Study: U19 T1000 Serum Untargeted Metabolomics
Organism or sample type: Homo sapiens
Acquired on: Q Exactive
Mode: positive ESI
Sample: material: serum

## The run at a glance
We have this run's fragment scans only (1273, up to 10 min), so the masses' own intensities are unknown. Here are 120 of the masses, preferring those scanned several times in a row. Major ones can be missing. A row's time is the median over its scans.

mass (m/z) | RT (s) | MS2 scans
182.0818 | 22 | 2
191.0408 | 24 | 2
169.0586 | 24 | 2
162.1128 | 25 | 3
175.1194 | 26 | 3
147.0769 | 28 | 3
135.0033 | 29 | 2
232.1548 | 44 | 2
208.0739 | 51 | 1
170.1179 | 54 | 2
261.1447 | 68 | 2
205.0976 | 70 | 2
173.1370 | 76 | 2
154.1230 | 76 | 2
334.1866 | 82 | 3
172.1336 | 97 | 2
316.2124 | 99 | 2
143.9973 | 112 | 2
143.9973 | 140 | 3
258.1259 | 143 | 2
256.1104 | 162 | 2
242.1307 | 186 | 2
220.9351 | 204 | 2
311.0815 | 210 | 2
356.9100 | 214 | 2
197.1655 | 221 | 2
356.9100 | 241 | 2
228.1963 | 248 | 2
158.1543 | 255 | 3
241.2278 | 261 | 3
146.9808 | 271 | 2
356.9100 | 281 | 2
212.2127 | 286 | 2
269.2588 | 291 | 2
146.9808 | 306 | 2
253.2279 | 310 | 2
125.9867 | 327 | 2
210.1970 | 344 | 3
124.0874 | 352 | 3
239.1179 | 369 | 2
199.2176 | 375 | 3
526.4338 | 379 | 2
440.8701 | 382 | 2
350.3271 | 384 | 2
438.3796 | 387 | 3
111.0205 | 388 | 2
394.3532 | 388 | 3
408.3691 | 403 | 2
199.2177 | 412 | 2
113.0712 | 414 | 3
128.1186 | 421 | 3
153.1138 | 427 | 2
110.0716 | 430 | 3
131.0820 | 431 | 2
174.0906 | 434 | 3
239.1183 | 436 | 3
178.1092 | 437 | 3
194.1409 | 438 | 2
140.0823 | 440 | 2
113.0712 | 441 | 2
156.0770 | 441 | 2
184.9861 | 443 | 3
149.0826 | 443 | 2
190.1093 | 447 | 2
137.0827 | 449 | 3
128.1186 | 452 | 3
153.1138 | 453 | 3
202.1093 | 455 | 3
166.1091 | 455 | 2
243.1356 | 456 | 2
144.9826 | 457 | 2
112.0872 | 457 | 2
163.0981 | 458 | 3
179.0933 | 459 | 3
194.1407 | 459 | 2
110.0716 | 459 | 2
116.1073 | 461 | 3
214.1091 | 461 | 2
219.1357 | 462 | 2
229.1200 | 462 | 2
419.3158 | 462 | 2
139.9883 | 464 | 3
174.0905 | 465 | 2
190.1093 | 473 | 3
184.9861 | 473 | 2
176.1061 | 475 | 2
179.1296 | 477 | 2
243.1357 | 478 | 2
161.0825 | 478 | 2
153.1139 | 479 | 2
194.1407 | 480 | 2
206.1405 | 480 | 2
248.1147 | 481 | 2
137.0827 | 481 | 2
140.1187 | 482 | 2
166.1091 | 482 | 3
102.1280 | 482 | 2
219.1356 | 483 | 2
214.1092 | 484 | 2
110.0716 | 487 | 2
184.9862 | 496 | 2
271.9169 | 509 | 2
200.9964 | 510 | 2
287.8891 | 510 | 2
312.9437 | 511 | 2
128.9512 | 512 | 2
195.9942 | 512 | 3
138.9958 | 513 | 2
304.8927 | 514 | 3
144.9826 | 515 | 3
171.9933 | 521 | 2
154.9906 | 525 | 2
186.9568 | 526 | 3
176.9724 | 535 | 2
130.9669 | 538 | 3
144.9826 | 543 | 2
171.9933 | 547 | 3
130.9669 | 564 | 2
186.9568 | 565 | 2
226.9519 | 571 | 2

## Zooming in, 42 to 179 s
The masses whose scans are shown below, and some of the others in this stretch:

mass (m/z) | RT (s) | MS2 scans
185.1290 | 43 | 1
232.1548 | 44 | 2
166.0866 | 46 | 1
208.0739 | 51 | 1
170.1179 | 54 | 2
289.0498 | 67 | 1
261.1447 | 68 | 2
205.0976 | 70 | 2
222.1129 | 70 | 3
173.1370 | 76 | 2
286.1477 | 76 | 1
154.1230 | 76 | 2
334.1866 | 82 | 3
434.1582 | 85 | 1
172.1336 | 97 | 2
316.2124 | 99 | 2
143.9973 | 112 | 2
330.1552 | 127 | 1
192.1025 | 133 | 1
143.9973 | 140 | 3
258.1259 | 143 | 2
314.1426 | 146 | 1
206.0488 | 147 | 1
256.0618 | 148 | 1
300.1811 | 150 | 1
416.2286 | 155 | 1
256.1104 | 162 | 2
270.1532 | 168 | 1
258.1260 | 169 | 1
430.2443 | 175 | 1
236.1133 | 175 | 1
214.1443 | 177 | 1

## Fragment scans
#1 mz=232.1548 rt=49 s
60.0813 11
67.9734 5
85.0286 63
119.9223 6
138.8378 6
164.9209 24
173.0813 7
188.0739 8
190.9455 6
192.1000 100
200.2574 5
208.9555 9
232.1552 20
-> CAR 4:0, C11H21NO4, [M+H]+; acylcarnitine by its class-specific fragments.
Fragment ions:
  232.1552: precursor
  173.0813: C8H13O4+ (C3H9N lost)
  85.0286: C4H5O2+
  60.0813: C3H10N+

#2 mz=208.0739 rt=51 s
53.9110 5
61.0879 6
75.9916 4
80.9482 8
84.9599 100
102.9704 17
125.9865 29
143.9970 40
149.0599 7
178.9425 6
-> Ion formula probably C9H15KNO2+. This ion alone may not settle the call. Some main peaks are unassigned, so the spectrum may be mixed.

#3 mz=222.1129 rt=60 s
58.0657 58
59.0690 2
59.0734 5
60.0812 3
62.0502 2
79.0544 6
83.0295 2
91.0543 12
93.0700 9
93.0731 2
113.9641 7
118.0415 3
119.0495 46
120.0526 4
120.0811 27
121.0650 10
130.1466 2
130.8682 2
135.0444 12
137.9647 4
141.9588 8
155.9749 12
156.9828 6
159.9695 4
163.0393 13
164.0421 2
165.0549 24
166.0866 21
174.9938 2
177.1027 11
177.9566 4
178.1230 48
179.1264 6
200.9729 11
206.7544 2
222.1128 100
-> Ion formula C12H16NO3+; adduct and structure open.
Fragment ions:
  222.1128: precursor
  178.1230: C11H16NO+ (CO2 lost)
  166.0866: C9H12NO2+ (C3H4O lost)
  165.0549: C9H9O3+ (C3H7N lost)
  163.0393: C9H7O3+ (C3H9N lost)
  135.0444: C8H7O2+ (C4H9NO lost)
  121.0650: C8H9O+
  120.0811: C8H10N+
  119.0495: C8H7O+
  93.0700: C7H9+
  91.0543: C7H7+
  79.0544: C6H7+
  60.0812: C3H10N+
  58.0657: C3H8N+

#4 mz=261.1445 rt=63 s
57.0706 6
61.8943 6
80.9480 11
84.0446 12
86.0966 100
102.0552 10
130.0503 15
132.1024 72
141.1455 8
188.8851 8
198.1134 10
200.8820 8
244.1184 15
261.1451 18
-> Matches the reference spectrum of gamma-Glutamylleucine. Formula C11H20N2O5, ion [M+H]+, structure CC(C)CC(N=C(O)CCC(N)C(=O)O)C(=O)O. No standard was run, so an isomer is possible.
Fragment ions:
  261.1451: precursor
  244.1184: C11H18NO5+ (NH3 lost)
  198.1134: C10H16NO3+ (CH5NO2 lost)
  132.1024: C6H14NO2+
  130.0503: C5H8NO3+
  102.0552: C4H8NO2+
  86.0966: C5H12N+
  84.0446: C4H6NO+

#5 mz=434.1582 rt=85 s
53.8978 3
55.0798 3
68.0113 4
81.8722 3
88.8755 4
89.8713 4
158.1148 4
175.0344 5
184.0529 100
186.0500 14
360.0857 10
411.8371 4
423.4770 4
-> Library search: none. No confident formula.

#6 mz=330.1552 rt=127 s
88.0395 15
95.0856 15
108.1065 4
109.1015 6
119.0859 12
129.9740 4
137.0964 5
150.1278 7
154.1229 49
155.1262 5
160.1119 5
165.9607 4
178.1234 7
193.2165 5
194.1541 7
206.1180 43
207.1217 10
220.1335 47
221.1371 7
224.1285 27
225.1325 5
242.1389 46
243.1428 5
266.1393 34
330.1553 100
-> Ion formula probably C15H24NO7+.
Fragment ions:
  330.1553: precursor
  266.1393: C14H20NO4+ (CH2O2 + H2O lost)
  242.1389: C12H20NO4+ (C3H4O3 lost)
  224.1285: C12H18NO3+
  220.1335: C13H18NO2+
  206.1180: C12H16NO2+
  194.1541: C12H20NO+
  178.1234: C11H16NO+
  160.1119: C11H14N+
  154.1229: C9H16NO+
  150.1278: C10H16N+
  137.0964: C9H13O+
  119.0859: C9H11+
  109.1015: C8H13+
  95.0856: C7H11+
  88.0395: C3H6NO2+

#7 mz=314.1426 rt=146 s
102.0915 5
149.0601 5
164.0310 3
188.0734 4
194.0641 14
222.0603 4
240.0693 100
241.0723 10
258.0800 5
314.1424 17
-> C15H24NO4S+; most likely C15H23NO4S as [M+H]+. No structure assigned.
Fragment ions:
  314.1424: precursor
  258.0800: C11H16NO4S+ (C4H8 lost)
  240.0693: C11H14NO3S+ (C4H10O lost)
  194.0641: C10H12NOS+
  149.0601: C9H9O2+
  102.0915: C5H12NO+

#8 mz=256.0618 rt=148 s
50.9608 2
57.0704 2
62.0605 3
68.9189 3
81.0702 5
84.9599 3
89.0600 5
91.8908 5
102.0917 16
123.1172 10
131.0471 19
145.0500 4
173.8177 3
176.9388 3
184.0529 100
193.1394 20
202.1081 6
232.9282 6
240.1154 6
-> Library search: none. Formula candidates: C14H10NO4+ 0.33. Small ions: 102.0917 C5H12NO+, 89.0600 C4H9O2+.

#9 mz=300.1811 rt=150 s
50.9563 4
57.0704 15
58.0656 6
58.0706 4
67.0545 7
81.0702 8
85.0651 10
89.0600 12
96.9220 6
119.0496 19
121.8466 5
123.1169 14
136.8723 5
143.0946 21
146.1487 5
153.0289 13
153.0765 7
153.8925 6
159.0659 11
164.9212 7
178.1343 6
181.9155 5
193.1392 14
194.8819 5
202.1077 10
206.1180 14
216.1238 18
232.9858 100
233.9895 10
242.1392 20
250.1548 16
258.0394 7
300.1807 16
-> Ion formula probably C15H26NO5+.
Fragment ions:
  300.1807: precursor
  242.1392: C12H20NO4+ (C3H6O lost)
  216.1238: C10H18NO4+ (C5H8O lost)
  206.1180: C12H16NO2+
  202.1077: C9H16NO4+ (C6H10O lost)
  159.0659: C7H11O4+
  153.0765: C5H13O5+
  123.1169: C9H15+
  119.0496: C8H7O+
  89.0600: C4H9O2+
  85.0651: C5H9O+
  81.0702: C6H9+
  67.0545: C5H7+
  58.0656: C3H8N+
  57.0704: C4H9+

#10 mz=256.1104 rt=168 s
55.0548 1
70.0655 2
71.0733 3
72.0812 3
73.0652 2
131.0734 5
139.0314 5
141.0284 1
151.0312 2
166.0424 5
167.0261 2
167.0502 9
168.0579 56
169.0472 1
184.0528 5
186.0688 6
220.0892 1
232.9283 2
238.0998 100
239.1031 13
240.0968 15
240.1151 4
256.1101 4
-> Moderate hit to Radafaxine, CC1NC(C)(C)COC1(O)c1cccc(Cl)c1; C13H18ClNO2 as [M+H]+. The formula is firmer than the structure. Alternative with the same formula: hydroxybupropion (CC(NC(C)(C)CO)C(=O)c1cccc(Cl)c1).
Fragment ions:
  256.1101: precursor
  238.0998: C13H17ClNO+ (H2O lost)
  220.0892: C13H15ClN+ (2 H2O lost)
  184.0528: C9H11ClNO+ (C4H8O lost)
  167.0261: C9H8ClO+ (C4H11NO lost)
  166.0424: C9H9ClN+ (C4H10O2 lost)
  139.0314: C8H8Cl+
  72.0812: C4H10N+

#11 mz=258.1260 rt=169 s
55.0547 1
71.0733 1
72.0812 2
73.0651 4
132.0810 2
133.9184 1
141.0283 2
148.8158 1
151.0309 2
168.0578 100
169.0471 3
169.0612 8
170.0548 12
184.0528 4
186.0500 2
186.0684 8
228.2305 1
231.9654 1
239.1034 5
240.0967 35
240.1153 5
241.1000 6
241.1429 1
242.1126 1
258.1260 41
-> C13H21ClNO2+; most likely C13H20ClNO2 as [M+H]+. No structure assigned.
Chance of each structure for C13H20ClNO2 [M+H]+:
  CC(NC(C)(C)CO)C(O)c1ccc(Cl)cc1, p=0.25
  CC(NC(C)(C)CO)C(O)c1cccc(Cl)c1, p=0.14
  none of these, p=0.61
Fragment ions:
  258.1260: precursor
  240.1153: C13H19ClNO+ (H2O lost)
  186.0684: C9H13ClNO+ (C4H8O lost)
  184.0528: C9H11ClNO+ (C4H10O lost)
  168.0578: C9H11ClN+ (C4H10O2 lost)
  73.0651: C4H9O+

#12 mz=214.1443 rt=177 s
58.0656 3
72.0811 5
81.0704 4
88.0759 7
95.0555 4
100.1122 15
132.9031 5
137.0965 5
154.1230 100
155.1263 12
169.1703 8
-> C11H20NO3+; most likely C11H19NO3 as [M+H]+. No structure assigned.
Chance of each structure for C11H19NO3 [M+H]+:
  2-[1-(acetamidomethyl)cyclohexyl]acetic acid, CC(=O)NCC1(CC(=O)O)CCCCC1, p=0.14
  none of these, p=0.86
Fragment ions:
  154.1230: C9H16NO+ (C2H4O2 lost)
  137.0965: C9H13O+ (C2H7NO2 lost)
  100.1122: C6H14N+
  88.0759: C4H10NO+
  72.0811: C4H10N+

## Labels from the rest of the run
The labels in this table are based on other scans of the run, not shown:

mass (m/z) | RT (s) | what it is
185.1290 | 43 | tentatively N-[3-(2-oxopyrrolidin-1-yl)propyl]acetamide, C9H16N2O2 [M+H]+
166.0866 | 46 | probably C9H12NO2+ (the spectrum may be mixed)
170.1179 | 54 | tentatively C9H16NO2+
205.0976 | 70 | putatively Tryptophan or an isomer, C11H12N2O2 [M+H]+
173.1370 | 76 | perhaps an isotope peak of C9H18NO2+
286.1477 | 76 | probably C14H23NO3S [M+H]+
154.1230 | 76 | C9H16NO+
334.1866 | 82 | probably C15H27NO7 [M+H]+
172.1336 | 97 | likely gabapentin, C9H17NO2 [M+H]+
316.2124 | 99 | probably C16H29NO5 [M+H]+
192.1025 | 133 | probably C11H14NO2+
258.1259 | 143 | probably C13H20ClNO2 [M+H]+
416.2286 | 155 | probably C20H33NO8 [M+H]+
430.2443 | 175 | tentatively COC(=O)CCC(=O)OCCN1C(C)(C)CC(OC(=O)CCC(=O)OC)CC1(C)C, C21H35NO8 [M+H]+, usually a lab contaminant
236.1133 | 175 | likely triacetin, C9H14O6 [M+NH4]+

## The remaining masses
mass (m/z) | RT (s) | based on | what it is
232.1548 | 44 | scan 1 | CAR 4:0, C11H21NO4 [M+H]+
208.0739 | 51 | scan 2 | tentatively C9H15KNO2+ (the spectrum may be mixed)
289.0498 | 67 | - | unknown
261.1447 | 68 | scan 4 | putatively gamma-Glutamylleucine or an isomer, C11H20N2O5 [M+H]+
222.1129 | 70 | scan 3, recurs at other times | C12H16NO3+ (perhaps background, or a peak's tail)
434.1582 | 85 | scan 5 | unknown
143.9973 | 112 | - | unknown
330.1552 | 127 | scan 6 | tentatively C15H24NO7+
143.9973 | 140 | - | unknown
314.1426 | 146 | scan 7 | probably C15H23NO4S [M+H]+
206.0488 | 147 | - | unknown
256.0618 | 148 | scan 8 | unknown
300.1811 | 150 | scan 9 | tentatively C15H26NO5+
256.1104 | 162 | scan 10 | tentatively Radafaxine or an isomer, C13H18ClNO2 [M+H]+
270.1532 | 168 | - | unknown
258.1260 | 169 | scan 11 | probably C13H20ClNO2 [M+H]+
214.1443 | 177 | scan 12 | probably C11H19NO3 [M+H]+